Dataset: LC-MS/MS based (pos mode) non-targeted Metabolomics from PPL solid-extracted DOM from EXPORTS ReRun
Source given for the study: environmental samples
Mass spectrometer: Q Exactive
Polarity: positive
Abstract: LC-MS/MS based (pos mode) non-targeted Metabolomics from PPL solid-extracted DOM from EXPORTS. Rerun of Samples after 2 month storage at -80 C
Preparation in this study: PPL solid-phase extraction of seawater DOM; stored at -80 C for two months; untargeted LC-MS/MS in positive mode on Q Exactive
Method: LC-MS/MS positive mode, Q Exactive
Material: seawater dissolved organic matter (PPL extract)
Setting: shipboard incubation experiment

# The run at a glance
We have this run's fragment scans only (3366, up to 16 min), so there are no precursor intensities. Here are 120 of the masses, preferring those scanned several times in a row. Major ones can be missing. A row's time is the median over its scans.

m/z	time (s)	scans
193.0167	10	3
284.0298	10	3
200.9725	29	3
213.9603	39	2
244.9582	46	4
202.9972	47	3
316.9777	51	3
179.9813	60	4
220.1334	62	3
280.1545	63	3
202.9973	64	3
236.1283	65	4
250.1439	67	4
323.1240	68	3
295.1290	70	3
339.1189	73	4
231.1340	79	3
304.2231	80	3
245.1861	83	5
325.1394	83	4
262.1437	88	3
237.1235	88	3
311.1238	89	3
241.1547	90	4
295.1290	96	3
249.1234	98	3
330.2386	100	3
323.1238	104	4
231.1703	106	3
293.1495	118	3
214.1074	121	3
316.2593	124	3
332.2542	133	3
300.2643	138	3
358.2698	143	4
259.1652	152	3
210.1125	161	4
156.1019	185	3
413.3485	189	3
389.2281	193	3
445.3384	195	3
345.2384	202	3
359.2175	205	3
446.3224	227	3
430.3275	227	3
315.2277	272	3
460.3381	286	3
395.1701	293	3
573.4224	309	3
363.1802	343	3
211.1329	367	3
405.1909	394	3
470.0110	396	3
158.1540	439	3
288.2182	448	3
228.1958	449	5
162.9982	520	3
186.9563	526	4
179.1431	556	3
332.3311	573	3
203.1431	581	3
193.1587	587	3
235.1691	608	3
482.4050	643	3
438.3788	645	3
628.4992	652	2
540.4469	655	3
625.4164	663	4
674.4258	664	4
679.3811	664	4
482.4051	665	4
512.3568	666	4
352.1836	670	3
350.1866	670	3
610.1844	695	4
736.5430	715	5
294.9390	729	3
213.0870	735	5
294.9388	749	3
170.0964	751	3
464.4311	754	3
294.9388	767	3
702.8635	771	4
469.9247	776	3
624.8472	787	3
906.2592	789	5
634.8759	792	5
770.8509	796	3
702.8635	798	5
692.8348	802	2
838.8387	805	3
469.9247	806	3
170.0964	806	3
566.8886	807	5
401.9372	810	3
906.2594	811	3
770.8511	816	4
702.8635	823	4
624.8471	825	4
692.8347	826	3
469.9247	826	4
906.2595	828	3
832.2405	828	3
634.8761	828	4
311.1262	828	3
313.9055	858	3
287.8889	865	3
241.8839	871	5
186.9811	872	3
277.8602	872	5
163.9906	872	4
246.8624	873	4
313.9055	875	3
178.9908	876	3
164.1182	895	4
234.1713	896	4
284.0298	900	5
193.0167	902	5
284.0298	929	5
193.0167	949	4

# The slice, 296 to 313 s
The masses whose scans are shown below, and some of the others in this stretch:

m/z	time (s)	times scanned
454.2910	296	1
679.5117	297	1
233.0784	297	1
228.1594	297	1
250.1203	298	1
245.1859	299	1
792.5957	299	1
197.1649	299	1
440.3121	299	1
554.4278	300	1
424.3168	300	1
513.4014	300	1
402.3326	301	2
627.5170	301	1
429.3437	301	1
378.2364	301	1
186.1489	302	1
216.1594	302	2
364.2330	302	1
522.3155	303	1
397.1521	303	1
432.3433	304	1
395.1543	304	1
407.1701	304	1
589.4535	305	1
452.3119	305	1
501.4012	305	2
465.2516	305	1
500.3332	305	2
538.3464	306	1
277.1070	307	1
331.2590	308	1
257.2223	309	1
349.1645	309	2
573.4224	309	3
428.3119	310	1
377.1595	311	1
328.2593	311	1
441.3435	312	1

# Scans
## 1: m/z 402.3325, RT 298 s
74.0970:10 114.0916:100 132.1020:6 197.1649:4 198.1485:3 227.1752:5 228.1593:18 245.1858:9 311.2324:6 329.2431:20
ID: Best ion formula, uncertain: C21H44N3O4+.
Annotated peaks:
- 245.1858 C12H25N2O3+
- 228.1593 C12H22NO3+
- 227.1752 C12H23N2O2+
- 197.1649 C11H21N2O+
- 132.1020 C6H14NO2+
- 114.0916 C6H12NO+
- 74.0970 C4H12N+

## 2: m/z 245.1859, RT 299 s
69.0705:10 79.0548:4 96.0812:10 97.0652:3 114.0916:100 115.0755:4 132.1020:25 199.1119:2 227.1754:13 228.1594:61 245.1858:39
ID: Tentatively N-(6-aminohexanoyl)-6-aminohexanoic acid, NCCCCCC(=O)NCCCCCC(=O)O or a related isomer (C12H24N2O3, [M+H]+).
Possible structures for C12H24N2O3 [M+H]+ (probability):
- 0.43 N-(6-aminohexanoyl)-6-aminohexanoic acid, NCCCCCC(=O)NCCCCCC(=O)O
- 0.57 something else
Annotated peaks:
- 245.1858 C12H25N2O3+ (precursor)
- 228.1594 C12H22NO3+
- 227.1754 C12H23N2O2+
- 132.1020 C6H14NO2+
- 114.0916 C6H12NO+
- 96.0812 C6H10N+
- 79.0548 C6H7+
- 69.0705 C5H9+

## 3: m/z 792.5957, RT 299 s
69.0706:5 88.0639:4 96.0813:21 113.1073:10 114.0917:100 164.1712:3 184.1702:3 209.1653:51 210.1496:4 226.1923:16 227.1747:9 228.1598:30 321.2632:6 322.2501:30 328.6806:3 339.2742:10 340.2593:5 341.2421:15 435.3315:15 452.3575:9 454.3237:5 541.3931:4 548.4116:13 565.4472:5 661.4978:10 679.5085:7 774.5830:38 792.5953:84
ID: Small ions: 114.0917 C6H12NO+, 113.1073 C6H13N2+, 96.0813 C6H10N+. Formula: undetermined. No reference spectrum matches.

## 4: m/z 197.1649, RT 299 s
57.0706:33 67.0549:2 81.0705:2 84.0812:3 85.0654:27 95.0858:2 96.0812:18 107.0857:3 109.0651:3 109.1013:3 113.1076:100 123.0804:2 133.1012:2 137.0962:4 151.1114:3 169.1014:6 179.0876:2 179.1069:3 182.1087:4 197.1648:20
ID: Ion C11H21N2O+, likely [M+H]+ of C11H20N2O; structure open.
Annotated peaks:
- 197.1648 C11H21N2O+ (precursor)
- 137.0962 C9H13O+
- 113.1076 C6H13N2+
- 96.0812 C6H10N+
- 85.0654 C5H9O+
- 57.0706 C4H9+

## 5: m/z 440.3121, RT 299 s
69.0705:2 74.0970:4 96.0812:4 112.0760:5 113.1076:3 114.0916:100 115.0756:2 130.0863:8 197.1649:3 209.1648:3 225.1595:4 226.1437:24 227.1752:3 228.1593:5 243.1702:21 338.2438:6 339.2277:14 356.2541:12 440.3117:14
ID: The ion is C23H42N3O5+.
Annotated peaks:
- 440.3117 C23H42N3O5+ (precursor)
- 339.2277 C18H31N2O4+
- 338.2438 C18H32N3O3+
- 243.1702 C12H23N2O3+
- 228.1593 C12H22NO3+
- 226.1437 C12H20NO3+
- 130.0863 C6H12NO2+
- 114.0916 C6H12NO+
- 112.0760 C6H10NO+
- 74.0970 C4H12N+

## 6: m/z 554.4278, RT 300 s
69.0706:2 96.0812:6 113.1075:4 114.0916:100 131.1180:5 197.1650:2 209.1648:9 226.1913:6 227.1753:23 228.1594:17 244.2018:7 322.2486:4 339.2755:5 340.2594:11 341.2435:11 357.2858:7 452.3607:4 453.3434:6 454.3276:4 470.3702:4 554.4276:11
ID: Ion C29H56N5O5+, likely [M+H]+ of C29H55N5O5; structure open.
Annotated peaks:
- 554.4276 C29H56N5O5+ (precursor)
- 454.3276 C24H44N3O5+
- 453.3434 C24H45N4O4+
- 357.2858 C18H37N4O3+
- 341.2435 C18H33N2O4+
- 340.2594 C18H34N3O3+
- 339.2755 C18H35N4O2+
- 244.2018 C12H26N3O2+
- 228.1594 C12H22NO3+
- 227.1753 C12H23N2O2+
- 226.1913 C12H24N3O+
- 209.1648 C12H21N2O+
- 131.1180 C6H15N2O+
- 114.0916 C6H12NO+
- 96.0812 C6H10N+

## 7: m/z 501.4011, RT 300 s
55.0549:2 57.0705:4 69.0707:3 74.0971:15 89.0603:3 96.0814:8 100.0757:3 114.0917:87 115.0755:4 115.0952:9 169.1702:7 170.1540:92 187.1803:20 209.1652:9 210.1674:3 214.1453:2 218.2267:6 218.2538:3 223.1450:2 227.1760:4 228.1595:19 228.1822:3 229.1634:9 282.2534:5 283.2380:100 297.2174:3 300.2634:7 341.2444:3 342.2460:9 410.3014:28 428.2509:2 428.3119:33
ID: Small ions: 170.1540 C10H20NO+, 169.1702 C10H21N2+, 114.0917 C6H12NO+, 96.0814 C6H10N+. Ranked ion formulas (unconfirmed): C26H53N4O5+ 0.16. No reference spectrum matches.

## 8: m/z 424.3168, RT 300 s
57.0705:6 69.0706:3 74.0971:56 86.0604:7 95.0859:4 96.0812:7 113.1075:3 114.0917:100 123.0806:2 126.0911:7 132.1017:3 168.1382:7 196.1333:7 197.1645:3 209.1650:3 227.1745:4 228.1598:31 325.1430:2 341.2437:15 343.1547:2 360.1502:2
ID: Ranked ion formulas (unconfirmed): C23H42N3O4+ 0.72. Top candidate: [M+H]+ of C23H41N3O4. Under C23H42N3O4+: fragment formulas: 341.2437 C18H33N2O4+, 228.1598 C12H22NO3+, 196.1333 C11H18NO2+, 168.1382 C10H18NO+, 126.0911 C7H12NO+, 114.0917 C6H12NO+, 96.0812 C6H10N+, 86.0604 C4H8NO+, 74.0971 C4H12N+, 57.0705 C4H9+. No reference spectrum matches.

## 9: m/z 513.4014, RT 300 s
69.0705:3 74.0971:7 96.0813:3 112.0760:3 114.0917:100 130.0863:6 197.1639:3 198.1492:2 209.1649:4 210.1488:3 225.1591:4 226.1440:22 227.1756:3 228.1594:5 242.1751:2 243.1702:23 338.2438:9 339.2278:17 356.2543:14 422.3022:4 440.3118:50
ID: Small ions: 130.0863 C6H12NO2+, 114.0917 C6H12NO+, 74.0971 C4H12N+. Ranked ion formulas (unconfirmed): C27H53N4O5+ 0.39. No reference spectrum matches.

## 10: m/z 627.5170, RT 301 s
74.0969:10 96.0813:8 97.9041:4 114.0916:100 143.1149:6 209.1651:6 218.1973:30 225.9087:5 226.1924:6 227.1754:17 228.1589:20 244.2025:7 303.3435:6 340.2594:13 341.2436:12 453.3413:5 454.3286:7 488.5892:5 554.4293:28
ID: Small ions: 114.0916 C6H12NO+, 96.0813 C6H10N+, 74.0969 C4H12N+. Formula: undetermined. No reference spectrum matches.

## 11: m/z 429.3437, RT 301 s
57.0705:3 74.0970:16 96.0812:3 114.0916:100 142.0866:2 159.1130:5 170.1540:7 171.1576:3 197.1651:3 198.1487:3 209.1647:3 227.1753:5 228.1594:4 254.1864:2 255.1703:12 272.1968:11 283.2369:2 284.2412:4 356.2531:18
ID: Best ion formula, uncertain: C22H45N4O4+. Another ion of the same compound would help confirm this.
Annotated peaks:
- 272.1968 C13H26N3O3+
- 255.1703 C13H23N2O3+
- 227.1753 C12H23N2O2+
- 170.1540 C10H20NO+
- 159.1130 C7H15N2O2+
- 114.0916 C6H12NO+
- 74.0970 C4H12N+

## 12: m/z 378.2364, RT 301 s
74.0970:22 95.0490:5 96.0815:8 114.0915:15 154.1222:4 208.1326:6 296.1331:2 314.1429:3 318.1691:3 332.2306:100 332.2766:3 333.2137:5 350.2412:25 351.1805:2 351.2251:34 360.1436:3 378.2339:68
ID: Mass differences fit HCN to 351.2251, CO to 350.2412, CH2O2 to 332.2306. Small ions: 114.0915 C6H12NO+, 96.0815 C6H10N+, 74.0970 C4H12N+. Formula: undetermined. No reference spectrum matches.

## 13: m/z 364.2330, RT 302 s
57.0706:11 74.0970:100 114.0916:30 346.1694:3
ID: Small ions: 114.0916 C6H12NO+, 74.0970 C4H12N+. Ranked ion formulas (unconfirmed): C17H34NO7+ 0.76. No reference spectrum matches.

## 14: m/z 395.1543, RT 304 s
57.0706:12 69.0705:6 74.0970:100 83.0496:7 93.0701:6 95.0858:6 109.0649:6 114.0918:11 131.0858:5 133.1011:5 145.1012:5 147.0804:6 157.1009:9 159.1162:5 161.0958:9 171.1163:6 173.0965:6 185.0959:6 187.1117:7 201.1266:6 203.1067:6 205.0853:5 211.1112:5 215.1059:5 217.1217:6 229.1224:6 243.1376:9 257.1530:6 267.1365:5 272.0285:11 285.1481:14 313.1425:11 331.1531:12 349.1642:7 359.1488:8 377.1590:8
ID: Small ions: 147.0804 C10H11O+, 145.1012 C11H13+, 133.1011 C10H13+, 131.0858 C10H11+, 114.0918 C6H12NO+, 109.0649 C7H9O+, 95.0858 C7H11+, 93.0701 C7H9+, 83.0496 C5H7O+, 74.0970 C4H12N+, 69.0705 C5H9+. Formula: undetermined. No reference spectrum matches.

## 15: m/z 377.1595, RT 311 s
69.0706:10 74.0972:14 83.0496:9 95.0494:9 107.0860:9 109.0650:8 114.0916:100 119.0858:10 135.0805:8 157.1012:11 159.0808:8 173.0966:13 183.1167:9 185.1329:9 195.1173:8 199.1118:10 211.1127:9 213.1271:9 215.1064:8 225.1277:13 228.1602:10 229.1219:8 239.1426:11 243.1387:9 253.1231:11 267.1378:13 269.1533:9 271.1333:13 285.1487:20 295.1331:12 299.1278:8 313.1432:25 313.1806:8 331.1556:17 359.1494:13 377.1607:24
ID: Ion C20H25O7+, likely [M+H]+ of C20H24O7; structure open.
Annotated peaks:
- 377.1607 C20H25O7+ (precursor)
- 359.1494 C20H23O6+
- 331.1556 C19H23O5+
- 313.1432 C19H21O4+
- 299.1278 C18H19O4+
- 295.1331 C19H19O3+
- 285.1487 C18H21O3+
- 271.1333 C17H19O3+
- 269.1533 C18H21O2+
- 267.1378 C18H19O2+
- 253.1231 C17H17O2+
- 243.1387 C16H19O2+
- 239.1426 C17H19O+
- 229.1219 C15H17O2+
- 225.1277 C16H17O+
- 215.1064 C14H15O2+
- 213.1271 C15H17O+
- 211.1127 C15H15O+
- 199.1118 C14H15O+
- 195.1173 C15H15+
- 185.1329 C14H17+
- 183.1167 C14H15+
- 173.0966 C12H13O+
- 159.0808 C11H11O+
- 157.1012 C12H13+
- 135.0805 C9H11O+
- 119.0858 C9H11+
- 109.0650 C7H9O+
- 107.0860 C8H11+
- 95.0494 C6H7O+
- 83.0496 C5H7O+
- 69.0706 C5H9+

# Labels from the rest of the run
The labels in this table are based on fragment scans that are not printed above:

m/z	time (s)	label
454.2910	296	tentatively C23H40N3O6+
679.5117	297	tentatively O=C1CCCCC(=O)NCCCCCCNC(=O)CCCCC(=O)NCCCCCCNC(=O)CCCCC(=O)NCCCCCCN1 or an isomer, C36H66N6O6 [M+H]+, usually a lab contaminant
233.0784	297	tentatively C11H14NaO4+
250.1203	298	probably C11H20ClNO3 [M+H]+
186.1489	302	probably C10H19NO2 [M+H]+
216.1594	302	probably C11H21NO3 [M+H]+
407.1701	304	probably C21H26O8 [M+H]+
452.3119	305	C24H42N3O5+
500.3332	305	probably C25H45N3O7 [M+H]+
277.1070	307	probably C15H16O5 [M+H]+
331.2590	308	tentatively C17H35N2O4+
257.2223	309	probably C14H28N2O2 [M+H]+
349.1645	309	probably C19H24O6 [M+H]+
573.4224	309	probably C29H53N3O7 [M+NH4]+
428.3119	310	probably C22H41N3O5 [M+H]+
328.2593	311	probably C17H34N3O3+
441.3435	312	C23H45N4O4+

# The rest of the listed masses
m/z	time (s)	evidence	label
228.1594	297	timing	probably [M+H-NH3]+ of the molecule that gives 245.1859 (tentatively N-(6-aminohexanoyl)-6-aminohexanoic acid or an isomer), usually a lab contaminant
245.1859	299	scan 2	tentatively N-(6-aminohexanoyl)-6-aminohexanoic acid or an isomer, C12H24N2O3 [M+H]+, usually a lab contaminant
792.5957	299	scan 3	unknown
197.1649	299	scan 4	probably C11H20N2O [M+H]+
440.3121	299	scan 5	C23H42N3O5+
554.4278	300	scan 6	probably C29H55N5O5 [M+H]+
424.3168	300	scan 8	unknown
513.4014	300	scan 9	unknown
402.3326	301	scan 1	tentatively C21H44N3O4+
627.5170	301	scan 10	unknown
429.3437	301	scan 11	tentatively C22H45N4O4+
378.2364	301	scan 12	unknown
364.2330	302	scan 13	unknown
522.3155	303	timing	probably [M+Na]+ of the molecule that gives 500.3332 (C25H45N3O7)
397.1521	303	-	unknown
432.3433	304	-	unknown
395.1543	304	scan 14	unknown
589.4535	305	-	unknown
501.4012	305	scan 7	unknown
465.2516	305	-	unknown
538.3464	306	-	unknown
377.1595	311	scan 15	probably C20H24O7 [M+H]+

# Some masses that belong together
- At 299 s, 2 masses probably come from one molecule, tentatively N-(6-aminohexanoyl)-6-aminohexanoic acid or an isomer (C12H24N2O3), usually a lab contaminant: 245.1859 [M+H]+ and 228.1594 [M+H-NH3]+.
- At 305 s, 2 masses probably come from one molecule, C25H45N3O7: 500.3332 [M+H]+ and 522.3155 [M+Na]+.